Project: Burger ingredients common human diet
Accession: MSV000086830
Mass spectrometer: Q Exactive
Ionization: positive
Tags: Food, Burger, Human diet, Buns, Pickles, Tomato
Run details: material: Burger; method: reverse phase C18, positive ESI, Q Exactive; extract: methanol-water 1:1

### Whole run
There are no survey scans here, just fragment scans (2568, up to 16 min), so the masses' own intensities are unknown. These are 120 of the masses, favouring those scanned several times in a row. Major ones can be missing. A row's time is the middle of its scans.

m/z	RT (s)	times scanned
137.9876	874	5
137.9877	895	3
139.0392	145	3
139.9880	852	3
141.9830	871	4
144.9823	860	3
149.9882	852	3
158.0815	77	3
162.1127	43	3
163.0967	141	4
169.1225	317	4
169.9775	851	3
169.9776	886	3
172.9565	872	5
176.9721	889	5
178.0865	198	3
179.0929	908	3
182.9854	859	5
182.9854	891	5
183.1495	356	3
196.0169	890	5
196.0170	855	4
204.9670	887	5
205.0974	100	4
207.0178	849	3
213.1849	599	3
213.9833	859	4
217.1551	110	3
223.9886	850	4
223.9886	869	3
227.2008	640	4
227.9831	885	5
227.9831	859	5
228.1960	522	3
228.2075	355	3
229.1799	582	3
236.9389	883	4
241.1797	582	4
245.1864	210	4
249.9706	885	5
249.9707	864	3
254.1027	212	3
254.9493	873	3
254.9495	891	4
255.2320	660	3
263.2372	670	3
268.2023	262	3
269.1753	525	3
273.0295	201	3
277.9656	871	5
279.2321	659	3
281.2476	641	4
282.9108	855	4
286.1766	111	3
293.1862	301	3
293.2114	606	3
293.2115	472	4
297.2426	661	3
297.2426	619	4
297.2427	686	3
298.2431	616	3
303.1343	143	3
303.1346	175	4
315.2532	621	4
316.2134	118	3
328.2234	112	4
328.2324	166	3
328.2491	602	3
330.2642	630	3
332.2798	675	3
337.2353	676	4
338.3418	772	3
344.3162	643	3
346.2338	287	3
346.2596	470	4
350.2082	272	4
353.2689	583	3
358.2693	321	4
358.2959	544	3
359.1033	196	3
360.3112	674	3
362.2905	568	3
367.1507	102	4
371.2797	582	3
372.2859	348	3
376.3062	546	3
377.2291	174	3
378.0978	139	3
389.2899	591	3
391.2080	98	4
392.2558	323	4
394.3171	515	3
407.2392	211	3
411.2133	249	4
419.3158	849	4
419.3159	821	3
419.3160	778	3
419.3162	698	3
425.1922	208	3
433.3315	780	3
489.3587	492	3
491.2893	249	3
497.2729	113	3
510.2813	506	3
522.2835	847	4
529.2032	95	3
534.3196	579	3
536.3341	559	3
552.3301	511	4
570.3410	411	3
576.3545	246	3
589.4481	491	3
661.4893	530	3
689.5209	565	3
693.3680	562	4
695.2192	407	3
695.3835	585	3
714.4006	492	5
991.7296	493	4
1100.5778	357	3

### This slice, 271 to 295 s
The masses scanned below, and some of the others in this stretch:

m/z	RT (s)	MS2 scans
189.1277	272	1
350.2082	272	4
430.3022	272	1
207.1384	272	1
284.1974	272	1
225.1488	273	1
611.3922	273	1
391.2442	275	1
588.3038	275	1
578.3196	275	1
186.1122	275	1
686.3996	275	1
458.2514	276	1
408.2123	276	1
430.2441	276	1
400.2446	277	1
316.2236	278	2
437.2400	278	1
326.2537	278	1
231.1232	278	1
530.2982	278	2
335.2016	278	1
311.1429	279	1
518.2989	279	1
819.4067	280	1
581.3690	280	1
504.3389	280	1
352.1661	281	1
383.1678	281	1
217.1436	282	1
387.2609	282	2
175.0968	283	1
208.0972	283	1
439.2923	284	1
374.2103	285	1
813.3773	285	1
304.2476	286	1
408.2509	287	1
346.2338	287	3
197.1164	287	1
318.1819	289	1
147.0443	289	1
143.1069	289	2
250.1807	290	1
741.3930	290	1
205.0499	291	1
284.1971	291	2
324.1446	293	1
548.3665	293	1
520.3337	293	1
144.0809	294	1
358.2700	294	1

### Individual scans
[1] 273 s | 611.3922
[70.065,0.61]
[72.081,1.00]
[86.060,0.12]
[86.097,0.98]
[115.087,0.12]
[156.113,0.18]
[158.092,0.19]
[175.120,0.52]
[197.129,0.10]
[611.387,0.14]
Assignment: By mass alone: 158.092 C6H12N3O2+, 156.113 C7H14N3O+, 115.087 C5H11N2O+, 86.097 C5H12N+, 86.060 C4H8NO+, 72.081 C4H10N+, 70.065 C4H8N+. Often a marker: 86.097 (leucine or isoleucine immonium), 70.065 (proline immonium); isomers are possible. Formula candidates: C33H51N6O5+ 0.08. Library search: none.

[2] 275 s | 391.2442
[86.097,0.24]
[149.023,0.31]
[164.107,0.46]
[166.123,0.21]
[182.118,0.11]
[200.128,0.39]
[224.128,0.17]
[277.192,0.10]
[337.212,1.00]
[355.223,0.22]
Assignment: C18H35N2O7+ fits the precursor's mass; [M+H]+ of C18H34N2O7. Structure not assigned.
Annotated peaks: 355.223 C18H31N2O5+ (2 H2O lost) | 337.212 C18H29N2O4+ (3 H2O lost) | 277.192 C16H25N2O2+ | 200.128 C10H18NO3+ (C8H17NO4 lost) | 182.118 C10H16NO2+ | 166.123 C10H16NO+ | 164.107 C10H14NO+ | 149.023 C8H5O3+ | 86.097 C5H12N+

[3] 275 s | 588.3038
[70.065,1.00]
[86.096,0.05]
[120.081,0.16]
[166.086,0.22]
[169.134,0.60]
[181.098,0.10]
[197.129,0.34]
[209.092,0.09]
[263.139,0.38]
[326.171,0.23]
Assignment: [M+H]+ of C29H41N5O8; a weak lead is CC(C)C(NC(=O)C1CCCN1)C(=O)NC(CCC(=O)O)C(=O)N1CCCC1C(=O)NC(Cc1ccccc1)C(=O)O or something close to it.
Annotated peaks: 326.171 C15H24N3O5+ | 263.139 C14H19N2O3+ | 209.092 C10H13N2O3+ | 197.129 C10H17N2O2+ | 181.098 C9H13N2O2+ | 169.134 C9H17N2O+ | 166.086 C9H12NO2+ | 120.081 C8H10N+ | 86.096 C5H12N+ | 70.065 C4H8N+
Structure candidates for C29H41N5O8 [M+H]+, most likely first: CC(C)C(NC(=O)C1CCCN1)C(=O)NC(CCC(=O)O)C(=O)N1CCCC1C(=O)NC(Cc1ccccc1)C(=O)O 0.39 | CC(C)C(N)C(=O)N1CCCC1C(=O)NC(CCC(=O)O)C(=O)N1CCCC1C(=O)NC(Cc1ccccc1)C(=O)O (in silico) 0.06 | none of these 0.55

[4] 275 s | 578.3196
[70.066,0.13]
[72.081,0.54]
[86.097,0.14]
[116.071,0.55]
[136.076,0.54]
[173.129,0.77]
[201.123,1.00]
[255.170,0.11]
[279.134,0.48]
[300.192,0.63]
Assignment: Likely formula C28H43N5O8 ([M+H]+, ion C28H44N5O8+). Class: Carboxylic acids and derivatives.
Annotated peaks: 300.192 C14H26N3O4+ | 279.134 C14H19N2O4+ | 255.170 C13H23N2O3+ | 201.123 C9H17N2O3+ | 173.129 C8H17N2O2+ | 136.076 C8H10NO+ | 116.071 C5H10NO2+ | 86.097 C5H12N+ | 72.081 C4H10N+ | 70.066 C4H8N+
Structure candidates for C28H43N5O8 [M+H]+, most likely first: CC(C)CC(NC(=O)C(N)CO)C(=O)NC(C(=O)NC(Cc1ccc(O)cc1)C(=O)N1CCCC1C(=O)O)C(C)C (in silico) 0.10 | none of these 0.90

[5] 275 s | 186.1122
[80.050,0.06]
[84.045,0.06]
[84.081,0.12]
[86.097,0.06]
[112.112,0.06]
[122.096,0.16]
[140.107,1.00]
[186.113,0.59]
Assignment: Ion formula C9H16NO3+; adduct and structure open. Class: Carboxylic acids and derivatives.
Annotated peaks: 186.113 C9H16NO3+ (precursor) | 140.107 C8H14NO+ (CH2O2 lost) | 122.096 C8H12N+ (CH2O2 + H2O lost) | 112.112 C7H14N+ (C2H2O3 lost) | 86.097 C5H12N+ (C4H4O3 lost) | 84.081 C5H10N+ (C4H6O3 lost) | 84.045 C4H6NO+ (C5H10O2 lost) | 80.050 C5H6N+ (C4H10O3 lost)

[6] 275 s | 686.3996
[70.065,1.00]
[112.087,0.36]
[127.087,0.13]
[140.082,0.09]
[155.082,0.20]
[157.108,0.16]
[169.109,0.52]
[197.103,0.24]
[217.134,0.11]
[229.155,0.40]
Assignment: [M+H]+ of C33H51N9O7; a weak lead is CCC(C)C(NC(=O)C1CCCN1C(=O)C(Cc1ccccc1)NC(=O)C1CCCN1C(=O)CNC(=O)C(N)CCCNC(=N)N)C(=O)O or something close to it. Class: Polypeptides.
Annotated peaks: 229.155 C11H21N2O3+ | 217.134 C13H17N2O+ | 197.103 C8H13N4O2+ | 169.109 C7H13N4O+ | 157.108 C6H13N4O+ | 155.082 C7H11N2O2+ | 140.082 C6H10N3O+ | 127.087 C6H11N2O+ | 112.087 C5H10N3+ | 70.065 C4H8N+

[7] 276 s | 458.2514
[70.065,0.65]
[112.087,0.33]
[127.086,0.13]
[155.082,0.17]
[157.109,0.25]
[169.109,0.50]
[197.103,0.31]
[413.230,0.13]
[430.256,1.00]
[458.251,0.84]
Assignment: Tentative composition C22H32N7O4+. Class: Carboxylic acids and derivatives.
Annotated peaks: 458.251 C22H32N7O4+ (precursor) | 430.256 C21H32N7O3+ (CO lost) | 413.230 C21H29N6O3+ (CH3NO lost) | 197.103 C8H13N4O2+ | 169.109 C7H13N4O+ | 157.109 C6H13N4O+ | 155.082 C7H11N2O2+ | 127.086 C6H11N2O+ | 112.087 C5H10N3+ | 70.065 C4H8N+
Structure candidates for C22H31N7O4 [M+H]+, most likely first: N=C(N)NCCCC1NC(=O)CNC(=O)C2CCCN2C(=O)C(Cc2ccccc2)NC1=O (in silico) 0.08 | N=C(N)NCCCC1NC(=O)C(Cc2ccccc2)NC(=O)C2CCCN2C(=O)CNC1=O (in silico) 0.04 | none of these 0.88

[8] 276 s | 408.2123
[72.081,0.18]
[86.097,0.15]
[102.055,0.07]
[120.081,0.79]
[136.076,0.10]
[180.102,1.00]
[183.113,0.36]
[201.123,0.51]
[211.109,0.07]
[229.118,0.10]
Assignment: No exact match. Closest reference: Glu-Val-Phe, CC(C)C(N=C(O)C(N)CCC(=O)O)C(O)=NC(Cc1ccccc1)C(=O)O ([M+H]+ 394.1973), shifted by +14.0157 (+CH2). 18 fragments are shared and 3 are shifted. So [M+H]+ of C20H29N3O6. Suggests one more CH2 (methylated form or homolog).
Annotated peaks: 229.118 C10H17N2O4+ (C10H13NO2 lost) | 211.109 C10H15N2O3+ (C10H15NO3 lost) | 201.123 C9H17N2O3+ | 183.113 C9H15N2O2+ | 180.102 C10H14NO2+ | 136.076 C8H10NO+ | 120.081 C8H10N+ | 102.055 C4H8NO2+ | 86.097 C5H12N+ | 72.081 C4H10N+

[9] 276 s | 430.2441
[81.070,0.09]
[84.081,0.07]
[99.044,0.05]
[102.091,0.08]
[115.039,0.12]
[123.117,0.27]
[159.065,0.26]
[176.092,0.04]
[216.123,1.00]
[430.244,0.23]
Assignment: Ion formula C21H36NO8+; adduct and structure open. Class: Carboxylic acids and derivatives.
Annotated peaks: 430.244 C21H36NO8+ (precursor) | 216.123 C10H18NO4+ | 176.092 C7H14NO4+ | 159.065 C7H11O4+ | 123.117 C9H15+ | 115.039 C5H7O3+ | 102.091 C5H12NO+ | 99.044 C5H7O2+ | 84.081 C5H10N+ | 81.070 C6H9+

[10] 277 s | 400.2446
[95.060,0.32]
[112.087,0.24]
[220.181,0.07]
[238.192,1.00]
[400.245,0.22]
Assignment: Likely formula C19H33N3O6 ([M+H]+, ion C19H34N3O6+).
Annotated peaks: 400.245 C19H34N3O6+ (precursor) | 238.192 C13H24N3O+ (C6H10O5 lost) | 220.181 C13H22N3+ (C6H12O6 lost) | 112.087 C5H10N3+ | 95.060 C5H7N2+
Structure candidates for C19H33N3O6 [M+H]+, most likely first: CCCCCCCC(=O)NCCc1cncn1C1OC(CO)C(O)C(O)C1O (in silico) 0.18 | none of these 0.82

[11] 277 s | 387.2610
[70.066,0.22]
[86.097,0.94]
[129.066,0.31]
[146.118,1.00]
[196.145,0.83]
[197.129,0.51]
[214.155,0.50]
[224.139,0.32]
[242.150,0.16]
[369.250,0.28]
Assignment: Likely formula C18H34N4O5 ([M+H]+, ion C18H35N4O5+).
Annotated peaks: 369.250 C18H33N4O4+ (H2O lost) | 242.150 C11H20N3O3+ (C7H15NO2 lost) | 224.139 C11H18N3O2+ (C7H17NO3 lost) | 214.155 C10H20N3O2+ (C8H15NO3 lost) | 197.129 C10H17N2O2+ (C8H18N2O3 lost) | 196.145 C10H18N3O+ (C8H17NO4 lost) | 146.118 C7H16NO2+ | 129.066 C5H9N2O2+ | 86.097 C5H12N+ | 70.066 C4H8N+

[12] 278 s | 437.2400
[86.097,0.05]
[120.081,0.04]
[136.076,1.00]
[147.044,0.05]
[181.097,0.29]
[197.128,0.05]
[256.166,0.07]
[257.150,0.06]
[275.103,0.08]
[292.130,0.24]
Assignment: Likely formula C21H32N4O6 ([M+H]+, ion C21H33N4O6+). Class: Polypeptides.
Annotated peaks: 292.130 C14H18N3O4+ (C7H15NO2 lost) | 275.103 C14H15N2O4+ (C7H18N2O2 lost) | 257.150 C12H21N2O4+ (C9H12N2O2 lost) | 256.166 C12H22N3O3+ (C9H11NO3 lost) | 197.128 C10H17N2O2+ | 181.097 C9H13N2O2+ | 147.044 C9H7O2+ | 136.076 C8H10NO+ | 120.081 C8H10N+ | 86.097 C5H12N+

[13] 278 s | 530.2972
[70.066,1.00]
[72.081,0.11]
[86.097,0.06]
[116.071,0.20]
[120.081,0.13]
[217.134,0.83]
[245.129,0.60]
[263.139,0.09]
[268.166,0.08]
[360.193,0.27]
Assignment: Likely formula C27H39N5O6 ([M+H]+, ion C27H40N5O6+). Class: Polypeptides.
Annotated peaks: 360.193 C19H26N3O4+ (C8H14N2O2 lost) | 268.166 C13H22N3O3+ | 263.139 C14H19N2O3+ | 245.129 C14H17N2O2+ | 217.134 C13H17N2O+ | 120.081 C8H10N+ | 116.071 C5H10NO2+ | 86.097 C5H12N+ | 72.081 C4H10N+ | 70.066 C4H8N+

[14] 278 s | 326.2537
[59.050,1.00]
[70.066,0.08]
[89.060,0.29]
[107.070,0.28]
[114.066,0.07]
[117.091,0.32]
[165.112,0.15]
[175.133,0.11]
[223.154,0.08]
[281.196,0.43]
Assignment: [M+NH4]+ of C15H32O6; best candidate, uncertain: PPG (5), CC(O)COC(C)COC(C)COC(C)COC(C)CO. Class: Organooxygen compounds.
Annotated peaks: 281.196 C13H29O6+ (C2H7N lost) | 223.154 C10H23O5+ (C5H13NO lost) | 175.133 C9H19O3+ | 165.112 C7H17O4+ (C8H19NO2 lost) | 117.091 C6H13O2+ | 107.070 C4H11O3+ | 89.060 C4H9O2+ | 59.050 C3H7O+
Structure candidates for C15H32O6 [M+NH4]+, most likely first: PPG (5), CC(O)COC(C)COC(C)COC(C)COC(C)CO 0.51 | CC(O)COC(C)COCC(C)OCC(C)OCC(C)O 0.03 | none of these 0.46

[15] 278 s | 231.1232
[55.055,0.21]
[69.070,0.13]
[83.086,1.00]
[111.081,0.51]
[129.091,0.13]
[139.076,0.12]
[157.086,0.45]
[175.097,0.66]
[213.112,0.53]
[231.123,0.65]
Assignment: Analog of Suberyl glycine (O=C(O)CCCCCCC(=O)NCC(=O)O); mass difference -0.9952, +CH -N. (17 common, 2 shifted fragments) That gives C11H18O5 ([M+H]+). The formula is firmer than the structure.
Annotated peaks: 231.123 C11H19O5+ (precursor) | 213.112 C11H17O4+ (H2O lost) | 175.097 C8H15O4+ (C3H4O lost) | 157.086 C8H13O3+ (C3H6O2 lost) | 139.076 C8H11O2+ (C3H8O3 lost) | 129.091 C7H13O2+ (C4H6O3 lost) | 111.081 C7H11O+ (C4H8O4 lost) | 83.086 C6H11+ (C5H8O5 lost) | 69.070 C5H9+ (C6H10O5 lost) | 55.055 C4H7+ (C7H12O5 lost)

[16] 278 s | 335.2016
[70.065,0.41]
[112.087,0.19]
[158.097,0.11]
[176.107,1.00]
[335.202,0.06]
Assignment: By mass alone: 158.097 C11H12N+, 112.087 C5H10N3+, 70.065 C4H8N+. Often a marker: 70.065 (proline immonium); isomers are possible. Formula: undetermined. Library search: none.

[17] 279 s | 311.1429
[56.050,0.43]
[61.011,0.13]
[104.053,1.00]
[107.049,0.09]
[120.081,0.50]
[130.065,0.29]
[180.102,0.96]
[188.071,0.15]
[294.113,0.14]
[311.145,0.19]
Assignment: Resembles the [M+H]+ spectrum of H-Met-Phe-OH (CSCCC(N)C(=O)NC(Cc1ccccc1)C(=O)O, m/z 297.1267); the precursor differs by +CH2. 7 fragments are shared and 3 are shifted. Formula C15H22N2O3S, [M+H]+. Treat the relationship as a lead only.
Annotated peaks: 311.145 C15H23N2O3S+ (precursor) | 180.102 C10H14NO2+ (C5H9NOS lost) | 130.065 C9H8N+ (C6H15NO3S lost) | 120.081 C8H10N+ (C7H13NO3S lost) | 104.053 C4H10NS+ | 61.011 C2H5S+ | 56.050 C3H6N+

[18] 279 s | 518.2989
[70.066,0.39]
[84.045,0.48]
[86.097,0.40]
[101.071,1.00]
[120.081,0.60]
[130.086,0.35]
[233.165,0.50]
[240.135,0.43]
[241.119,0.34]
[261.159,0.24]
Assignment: By mass alone: 130.086 C6H12NO2+, 120.081 C8H10N+, 101.071 C4H9N2O+, 86.097 C5H12N+, 84.045 C4H6NO+, 70.066 C4H8N+. Often a marker: 120.081 (phenylalanine immonium), 86.097 (leucine or isoleucine immonium), 84.045 (glutamate or glutamine fragment); isomers are possible. Formula: undetermined. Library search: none.

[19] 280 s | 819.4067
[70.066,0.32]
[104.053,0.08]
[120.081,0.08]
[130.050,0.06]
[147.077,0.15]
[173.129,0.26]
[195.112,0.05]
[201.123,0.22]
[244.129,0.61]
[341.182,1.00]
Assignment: Likely formula C38H58N8O10S ([M+H]+, ion C38H59N8O10S+).
Annotated peaks: 244.129 C10H18N3O4+ | 201.123 C9H17N2O3+ | 173.129 C8H17N2O2+ | 147.077 C5H11N2O3+ | 130.050 C5H8NO3+ | 120.081 C8H10N+ | 104.053 C4H10NS+ | 70.066 C4H8N+

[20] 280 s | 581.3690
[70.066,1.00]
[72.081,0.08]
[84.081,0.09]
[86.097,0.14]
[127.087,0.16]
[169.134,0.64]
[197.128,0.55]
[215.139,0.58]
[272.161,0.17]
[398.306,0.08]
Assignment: [M+H]+ of C28H48N6O7; a weak lead is CC(C)CC(NC(=O)C(NC(=O)C1CCCN1)C(C)C)C(=O)NCC(=O)N1CCCC1C(=O)NC(C(=O)O)C(C)C or something close to it. Class: Polypeptides.
Annotated peaks: 272.161 C12H22N3O4+ | 215.139 C10H19N2O3+ | 197.128 C10H17N2O2+ | 169.134 C9H17N2O+ | 127.087 C6H11N2O+ | 86.097 C5H12N+ | 84.081 C5H10N+ | 72.081 C4H10N+ | 70.066 C4H8N+
Structure candidates for C28H48N6O7 [M+H]+, most likely first: CC(C)CC(NC(=O)C(NC(=O)C1CCCN1)C(C)C)C(=O)NCC(=O)N1CCCC1C(=O)NC(C(=O)O)C(C)C 0.42 | none of these 0.58

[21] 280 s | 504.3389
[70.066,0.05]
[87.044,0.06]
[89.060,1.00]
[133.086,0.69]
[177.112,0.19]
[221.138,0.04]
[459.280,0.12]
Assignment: [M+NH4]+ of C22H46O11; best candidate, uncertain: CCOCCOCCOCCOCCOCCOCCOCCOCCOCCOCCO. Class: Organooxygen compounds.
Annotated peaks: 459.280 C20H43O11+ (C2H7N lost) | 221.138 C10H21O5+ | 177.112 C8H17O4+ | 133.086 C6H13O3+ | 89.060 C4H9O2+ | 87.044 C4H7O2+
Structure candidates for C22H46O11 [M+NH4]+, most likely first: CCOCCOCCOCCOCCOCCOCCOCCOCCOCCOCCO 0.64 | OCCOCCOCCOCCOCCCCOCCOCCOCCOCCOCCO 0.03 | none of these 0.33

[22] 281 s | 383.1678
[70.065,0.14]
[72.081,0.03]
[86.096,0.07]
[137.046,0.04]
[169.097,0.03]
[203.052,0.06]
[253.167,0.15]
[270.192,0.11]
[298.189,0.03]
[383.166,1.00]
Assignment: By mass alone: 169.097 C8H13N2O2+, 137.046 C5H5N4O+, 86.096 C5H12N+, 72.081 C4H10N+, 70.065 C4H8N+. Often a marker: 86.096 (leucine or isoleucine immonium), 70.065 (proline immonium); isomers are possible. Formula: undetermined. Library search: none.

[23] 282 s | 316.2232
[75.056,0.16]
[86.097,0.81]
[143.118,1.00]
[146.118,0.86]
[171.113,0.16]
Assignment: Likely formula C15H29N3O4 ([M+H]+, ion C15H30N3O4+).
Annotated peaks: 171.113 C8H15N2O2+ (C7H15NO2 lost) | 146.118 C7H16NO2+ (C8H14N2O2 lost) | 143.118 C7H15N2O+ (C8H15NO3 lost) | 86.097 C5H12N+ | 75.056 C2H7N2O+

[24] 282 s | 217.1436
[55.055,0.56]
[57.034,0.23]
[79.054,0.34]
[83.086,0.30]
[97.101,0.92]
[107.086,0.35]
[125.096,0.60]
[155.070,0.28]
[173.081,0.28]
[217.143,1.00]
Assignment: A weak lead: MG 8:0;O, C11H22O5, [M+H-H2O]+.
Annotated peaks: 217.143 C11H21O4+ (precursor) | 173.081 C8H13O4+ (C3H8 lost) | 155.070 C8H11O3+ | 125.096 C8H13O+ (C3H8O3 lost) | 107.086 C8H11+ | 97.101 C7H13+ (C4H8O4 lost) | 83.086 C6H11+ (C5H10O4 lost) | 79.054 C6H7+ | 57.034 C3H5O+ (C8H16O3 lost) | 55.055 C4H7+ (C7H14O4 lost)

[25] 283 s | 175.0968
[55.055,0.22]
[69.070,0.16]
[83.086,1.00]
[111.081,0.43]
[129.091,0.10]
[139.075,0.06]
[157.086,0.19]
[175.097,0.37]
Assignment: Suberic acid, C8H14O4, [M+H]+, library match (level 2). SMILES O=C(O)CCCCCCC(=O)O Shorthand FA 8:1;O2. Class: Lipids and lipid-like molecules / Fatty Acyls.
Annotated peaks: 175.097 C8H15O4+ (precursor) | 157.086 C8H13O3+ (H2O lost) | 139.075 C8H11O2+ (2 H2O lost) | 129.091 C7H13O2+ (CH2O2 lost) | 111.081 C7H11O+ (CH2O2 + H2O lost) | 83.086 C6H11+ (C2H4O4 lost) | 69.070 C5H9+ (C3H6O4 lost) | 55.055 C4H7+ (C4H8O4 lost)

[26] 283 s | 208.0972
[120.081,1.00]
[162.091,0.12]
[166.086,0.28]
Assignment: N-acetylphenylalanine, C11H13NO3, [M+H]+, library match (level 2). SMILES CC(=O)NC(Cc1ccccc1)C(=O)O. Class: Organic acids and derivatives > Carboxylic acids and derivatives.
Annotated peaks: 166.086 C9H12NO2+ (C2H2O lost) | 162.091 C10H12NO+ (CH2O2 lost) | 120.081 C8H10N+ phenylalanine immonium

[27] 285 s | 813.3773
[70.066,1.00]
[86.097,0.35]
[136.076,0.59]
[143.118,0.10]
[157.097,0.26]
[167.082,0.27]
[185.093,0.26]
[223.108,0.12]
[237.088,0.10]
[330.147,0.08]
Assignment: Tentative composition C38H53N8O12+.
Annotated peaks: 330.147 C18H16N7+ | 223.108 C11H15N2O3+ | 185.093 C8H13N2O3+ | 167.082 C8H11N2O2+ | 157.097 C7H13N2O2+ | 143.118 C7H15N2O+ | 136.076 C8H10NO+ | 86.097 C5H12N+ | 70.066 C4H8N+
Structure candidates for C38H52N8O12 [M+H]+, most likely first: CC(C)CC(NC(=O)CNC(=O)C(Cc1ccc(O)cc1)NC(=O)C(CO)NC(=O)C1CCCN1C(=O)C(N)Cc1ccc(O)cc1)C(=O)NC(CC(N)=O)C(=O)O 0.13 | none of these 0.87

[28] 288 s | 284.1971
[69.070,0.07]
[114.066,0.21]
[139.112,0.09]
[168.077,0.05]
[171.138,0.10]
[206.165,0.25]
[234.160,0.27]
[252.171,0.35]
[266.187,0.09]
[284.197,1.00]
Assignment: Likely formula C14H25N3O3 ([M+H]+, ion C14H26N3O3+).
Annotated peaks: 284.197 C14H26N3O3+ (precursor) | 266.187 C14H24N3O2+ (H2O lost) | 252.171 C13H22N3O2+ (CH4O lost) | 234.160 C13H20N3O+ | 206.165 C12H20N3+ (C2H6O3 lost) | 171.138 C10H19O2+ (C4H7N3O lost) | 168.077 C7H10N3O2+ (C7H16O lost) | 139.112 C9H15O+ (C5H11N3O2 lost) | 114.066 C4H8N3O+ (C10H18O2 lost) | 69.070 C5H9+

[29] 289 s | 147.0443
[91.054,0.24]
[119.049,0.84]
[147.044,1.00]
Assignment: Ion formula C9H7O2+; adduct and structure open.
Annotated peaks: 147.044 C9H7O2+ (precursor) | 119.049 C8H7O+ (CO lost) | 91.054 C7H7+ (C2O2 lost)

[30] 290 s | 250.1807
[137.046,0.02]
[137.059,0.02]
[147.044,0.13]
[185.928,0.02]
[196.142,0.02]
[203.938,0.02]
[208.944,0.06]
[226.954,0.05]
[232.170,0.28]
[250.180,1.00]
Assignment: Ion formula C15H24NO2+; adduct and structure open.
Annotated peaks: 250.180 C15H24NO2+ (precursor) | 232.170 C15H22NO+ (H2O lost) | 137.059 C8H9O2+ (C7H15N lost)

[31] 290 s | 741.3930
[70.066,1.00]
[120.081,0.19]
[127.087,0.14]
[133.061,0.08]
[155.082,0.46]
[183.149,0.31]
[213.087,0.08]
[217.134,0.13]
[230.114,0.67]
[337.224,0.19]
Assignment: Likely formula C36H52N8O9 ([M+H]+, ion C36H53N8O9+).
Annotated peaks: 230.114 C9H16N3O4+ | 217.134 C13H17N2O+ | 213.087 C9H13N2O4+ | 183.149 C10H19N2O+ | 155.082 C7H11N2O2+ | 133.061 C4H9N2O3+ | 127.087 C6H11N2O+ | 120.081 C8H10N+ | 70.066 C4H8N+
Structure candidates for C36H52N8O9 [M+H]+, most likely first: CCC(C)C(NC(=O)C1CCCN1C(=O)CNC(=O)C1CCCN1C(=O)C(N)Cc1ccccc1)C(=O)N1CCCC1C(=O)NC(CC(N)=O)C(=O)O 0.39 | none of these 0.61

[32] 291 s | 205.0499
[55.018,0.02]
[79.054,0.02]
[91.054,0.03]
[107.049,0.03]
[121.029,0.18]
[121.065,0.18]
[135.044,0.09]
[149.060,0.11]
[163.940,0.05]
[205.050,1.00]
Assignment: Ion formula C11H9O4+; adduct and structure open.
Annotated peaks: 205.050 C11H9O4+ (precursor) | 149.060 C9H9O2+ (C2O2 lost) | 135.044 C8H7O2+ (C3H2O2 lost) | 121.065 C8H9O+ (C3O3 lost) | 121.029 C7H5O2+ (C4H4O2 lost) | 107.049 C7H7O+ (C4H2O3 lost) | 91.054 C7H7+ (C4H2O4 lost) | 55.018 C3H3O+ (C8H6O3 lost)

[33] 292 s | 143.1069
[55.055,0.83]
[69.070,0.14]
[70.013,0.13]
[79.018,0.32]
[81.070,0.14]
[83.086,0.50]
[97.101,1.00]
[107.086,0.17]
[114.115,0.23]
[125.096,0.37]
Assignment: Likely formula C8H14O2 ([M+H]+, ion C8H15O2+).
Annotated peaks: 125.096 C8H13O+ (H2O lost) | 107.086 C8H11+ (2 H2O lost) | 97.101 C7H13+ (CH2O2 lost) | 83.086 C6H11+ (C2H4O2 lost) | 81.070 C6H9+ (C2H6O2 lost) | 69.070 C5H9+ (C3H6O2 lost) | 55.055 C4H7+ (C4H8O2 lost)
Structure candidates for C8H14O2 [M+H]+, most likely first: CCCC1CCCC(=O)O1 0.11 | none of these 0.89

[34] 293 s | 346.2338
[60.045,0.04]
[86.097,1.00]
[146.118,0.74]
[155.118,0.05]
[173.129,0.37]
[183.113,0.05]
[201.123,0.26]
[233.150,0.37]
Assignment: Likely formula C16H31N3O5 ([M+H]+, ion C16H32N3O5+).
Annotated peaks: 233.150 C10H21N2O4+ (C6H11NO lost) | 201.123 C9H17N2O3+ (C7H15NO2 lost) | 183.113 C9H15N2O2+ (C7H17NO3 lost) | 173.129 C8H17N2O2+ (C8H15NO3 lost) | 155.118 C8H15N2O+ (C8H17NO4 lost) | 146.118 C7H16NO2+ | 86.097 C5H12N+ | 60.045 C2H6NO+

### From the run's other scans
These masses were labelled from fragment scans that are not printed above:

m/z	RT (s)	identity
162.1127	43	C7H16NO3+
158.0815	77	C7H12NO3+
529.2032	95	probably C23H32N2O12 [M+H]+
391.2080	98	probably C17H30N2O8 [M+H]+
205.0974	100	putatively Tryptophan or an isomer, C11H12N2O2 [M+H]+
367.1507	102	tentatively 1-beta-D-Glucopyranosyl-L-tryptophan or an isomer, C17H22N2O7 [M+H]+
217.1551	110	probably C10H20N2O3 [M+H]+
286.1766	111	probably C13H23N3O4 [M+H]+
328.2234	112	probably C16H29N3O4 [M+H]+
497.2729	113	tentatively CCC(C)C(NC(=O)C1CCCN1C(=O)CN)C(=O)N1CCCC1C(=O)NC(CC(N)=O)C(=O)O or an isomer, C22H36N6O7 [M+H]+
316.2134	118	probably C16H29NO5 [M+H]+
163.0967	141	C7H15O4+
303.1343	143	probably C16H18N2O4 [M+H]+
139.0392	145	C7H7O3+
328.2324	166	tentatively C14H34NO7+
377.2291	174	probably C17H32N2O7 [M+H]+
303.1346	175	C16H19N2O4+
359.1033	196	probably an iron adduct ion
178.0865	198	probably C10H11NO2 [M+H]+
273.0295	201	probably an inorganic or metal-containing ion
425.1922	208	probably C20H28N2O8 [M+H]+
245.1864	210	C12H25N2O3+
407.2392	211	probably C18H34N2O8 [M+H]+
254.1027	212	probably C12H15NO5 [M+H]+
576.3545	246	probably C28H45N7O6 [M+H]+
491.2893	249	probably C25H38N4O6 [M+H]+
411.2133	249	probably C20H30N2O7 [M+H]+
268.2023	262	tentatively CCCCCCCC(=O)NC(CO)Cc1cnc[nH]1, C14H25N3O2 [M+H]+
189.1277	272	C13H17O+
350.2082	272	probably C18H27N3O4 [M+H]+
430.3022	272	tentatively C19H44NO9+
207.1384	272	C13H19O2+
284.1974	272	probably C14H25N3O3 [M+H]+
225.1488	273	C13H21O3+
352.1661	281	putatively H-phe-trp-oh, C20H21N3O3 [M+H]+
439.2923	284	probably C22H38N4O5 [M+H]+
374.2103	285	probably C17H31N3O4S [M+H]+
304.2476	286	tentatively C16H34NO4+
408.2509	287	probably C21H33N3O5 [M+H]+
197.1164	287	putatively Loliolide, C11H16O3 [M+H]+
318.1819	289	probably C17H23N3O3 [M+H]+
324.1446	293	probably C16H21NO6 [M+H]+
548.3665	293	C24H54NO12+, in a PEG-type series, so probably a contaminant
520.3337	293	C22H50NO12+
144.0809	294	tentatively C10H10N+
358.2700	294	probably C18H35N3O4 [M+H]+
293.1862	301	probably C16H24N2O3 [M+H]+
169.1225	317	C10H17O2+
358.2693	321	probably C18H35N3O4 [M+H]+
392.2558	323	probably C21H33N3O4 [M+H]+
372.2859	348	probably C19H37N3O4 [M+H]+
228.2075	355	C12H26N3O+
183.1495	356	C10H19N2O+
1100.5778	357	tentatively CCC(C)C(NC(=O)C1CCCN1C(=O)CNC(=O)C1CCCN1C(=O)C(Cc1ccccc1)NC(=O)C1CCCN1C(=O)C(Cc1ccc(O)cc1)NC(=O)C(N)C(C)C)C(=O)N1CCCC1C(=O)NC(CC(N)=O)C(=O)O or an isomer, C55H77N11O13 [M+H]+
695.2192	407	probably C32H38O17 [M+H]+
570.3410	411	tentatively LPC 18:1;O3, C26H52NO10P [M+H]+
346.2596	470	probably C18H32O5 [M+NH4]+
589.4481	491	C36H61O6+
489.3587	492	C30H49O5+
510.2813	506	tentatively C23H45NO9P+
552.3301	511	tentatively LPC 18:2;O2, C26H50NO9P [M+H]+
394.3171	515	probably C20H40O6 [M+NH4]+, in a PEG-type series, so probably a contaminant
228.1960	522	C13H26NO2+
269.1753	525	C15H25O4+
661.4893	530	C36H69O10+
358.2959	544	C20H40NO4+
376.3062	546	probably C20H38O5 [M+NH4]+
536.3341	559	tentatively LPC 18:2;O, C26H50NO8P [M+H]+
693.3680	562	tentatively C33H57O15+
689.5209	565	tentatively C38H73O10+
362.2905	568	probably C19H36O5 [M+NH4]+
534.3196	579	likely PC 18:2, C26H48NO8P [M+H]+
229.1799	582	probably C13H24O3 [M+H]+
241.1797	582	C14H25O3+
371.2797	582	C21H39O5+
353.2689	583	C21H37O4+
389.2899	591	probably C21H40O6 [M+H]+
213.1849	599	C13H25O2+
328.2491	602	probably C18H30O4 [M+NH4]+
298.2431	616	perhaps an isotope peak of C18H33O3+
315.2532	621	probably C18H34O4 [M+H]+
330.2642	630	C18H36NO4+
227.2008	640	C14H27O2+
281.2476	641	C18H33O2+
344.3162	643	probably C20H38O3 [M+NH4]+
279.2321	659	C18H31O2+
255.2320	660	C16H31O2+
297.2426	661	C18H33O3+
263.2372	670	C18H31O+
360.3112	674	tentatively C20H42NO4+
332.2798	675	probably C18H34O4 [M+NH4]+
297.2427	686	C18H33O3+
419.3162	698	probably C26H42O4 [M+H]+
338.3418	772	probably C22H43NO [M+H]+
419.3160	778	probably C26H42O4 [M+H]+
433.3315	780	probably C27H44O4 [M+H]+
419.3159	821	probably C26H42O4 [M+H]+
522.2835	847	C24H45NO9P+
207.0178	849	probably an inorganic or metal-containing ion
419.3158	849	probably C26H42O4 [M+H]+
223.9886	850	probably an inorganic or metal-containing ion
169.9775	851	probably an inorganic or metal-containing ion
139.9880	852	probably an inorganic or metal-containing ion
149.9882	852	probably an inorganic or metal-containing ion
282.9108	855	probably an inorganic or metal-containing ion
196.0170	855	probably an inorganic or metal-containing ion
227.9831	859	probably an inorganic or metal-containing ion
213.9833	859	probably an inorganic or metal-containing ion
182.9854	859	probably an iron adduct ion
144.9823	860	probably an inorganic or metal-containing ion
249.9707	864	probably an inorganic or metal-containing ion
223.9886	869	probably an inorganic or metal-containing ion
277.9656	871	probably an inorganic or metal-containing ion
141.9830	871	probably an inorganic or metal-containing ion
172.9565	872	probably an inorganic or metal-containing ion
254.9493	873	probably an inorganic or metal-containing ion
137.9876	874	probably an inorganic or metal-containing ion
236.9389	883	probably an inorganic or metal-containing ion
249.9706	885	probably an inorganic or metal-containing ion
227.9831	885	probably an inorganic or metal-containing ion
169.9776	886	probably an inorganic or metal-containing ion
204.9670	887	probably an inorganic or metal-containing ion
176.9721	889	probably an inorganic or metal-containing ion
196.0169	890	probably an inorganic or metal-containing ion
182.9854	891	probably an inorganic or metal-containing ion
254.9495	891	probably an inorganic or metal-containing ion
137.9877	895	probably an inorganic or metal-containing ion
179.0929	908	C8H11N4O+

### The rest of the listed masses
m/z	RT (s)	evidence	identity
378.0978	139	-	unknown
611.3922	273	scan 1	unknown
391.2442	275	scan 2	probably C18H34N2O7 [M+H]+
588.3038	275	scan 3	tentatively CC(C)C(NC(=O)C1CCCN1)C(=O)NC(CCC(=O)O)C(=O)N1CCCC1C(=O)NC(Cc1ccccc1)C(=O)O or an isomer, C29H41N5O8 [M+H]+
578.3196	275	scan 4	probably C28H43N5O8 [M+H]+
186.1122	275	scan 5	C9H16NO3+
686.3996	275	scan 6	tentatively CCC(C)C(NC(=O)C1CCCN1C(=O)C(Cc1ccccc1)NC(=O)C1CCCN1C(=O)CNC(=O)C(N)CCCNC(=N)N)C(=O)O or an isomer, C33H51N9O7 [M+H]+
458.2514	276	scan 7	tentatively C22H32N7O4+
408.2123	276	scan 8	probably C20H29N3O6 [M+H]+
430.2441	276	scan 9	C21H36NO8+
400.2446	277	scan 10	probably C19H33N3O6 [M+H]+
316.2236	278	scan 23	probably C15H29N3O4 [M+H]+
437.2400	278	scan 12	probably C21H32N4O6 [M+H]+
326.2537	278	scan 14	tentatively PPG (5), C15H32O6 [M+NH4]+, usually a lab contaminant
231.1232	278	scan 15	probably C11H18O5 [M+H]+
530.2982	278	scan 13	probably C27H39N5O6 [M+H]+
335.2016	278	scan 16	unknown
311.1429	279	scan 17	probably C15H22N2O3S [M+H]+
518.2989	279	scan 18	unknown
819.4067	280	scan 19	probably C38H58N8O10S [M+H]+
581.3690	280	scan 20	tentatively CC(C)CC(NC(=O)C(NC(=O)C1CCCN1)C(C)C)C(=O)NCC(=O)N1CCCC1C(=O)NC(C(=O)O)C(C)C or an isomer, C28H48N6O7 [M+H]+
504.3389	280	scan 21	tentatively CCOCCOCCOCCOCCOCCOCCOCCOCCOCCOCCO, C22H46O11 [M+NH4]+, usually a lab contaminant
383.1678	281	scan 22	unknown
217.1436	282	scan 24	tentatively MG 8:0;O, C11H22O5 [M+H-H2O]+
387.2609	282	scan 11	probably C18H34N4O5 [M+H]+
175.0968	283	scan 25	putatively Suberic acid, C8H14O4 [M+H]+
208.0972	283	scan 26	putatively N-acetylphenylalanine, C11H13NO3 [M+H]+
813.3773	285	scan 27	tentatively C38H53N8O12+
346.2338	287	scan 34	probably C16H31N3O5 [M+H]+
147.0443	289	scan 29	C9H7O2+
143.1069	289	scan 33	probably C8H14O2 [M+H]+
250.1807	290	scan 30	C15H24NO2+
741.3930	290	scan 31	probably C36H52N8O9 [M+H]+
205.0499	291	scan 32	C11H9O4+
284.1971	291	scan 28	probably C14H25N3O3 [M+H]+
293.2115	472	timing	probably [M+H-2H2O]+ of the molecule that gives 346.2596 (C18H32O5)
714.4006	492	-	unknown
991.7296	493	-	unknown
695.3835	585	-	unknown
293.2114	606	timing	probably [M+H-H2O]+ of the molecule that gives 328.2491 (C18H30O4)
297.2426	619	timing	probably [M+H-H2O]+ of the molecule that gives 315.2532 (C18H34O4)
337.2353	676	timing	probably [M+Na]+ of the molecule that gives 332.2798 (C18H34O4)

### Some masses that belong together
- At 470 s, 2 masses probably come from one molecule, C18H32O5: 346.2596 [M+NH4]+ and 293.2115 [M+H-2H2O]+.
- At 602 s, 2 masses probably come from one molecule, C18H30O4: 328.2491 [M+NH4]+ and 293.2114 [M+H-H2O]+.
- At 621 s, 2 masses probably come from one molecule, C18H34O4: 315.2532 [M+H]+ and 297.2426 [M+H-H2O]+.
- At 675 s, 2 masses probably come from one molecule, C18H34O4: 332.2798 [M+NH4]+ and 337.2353 [M+Na]+.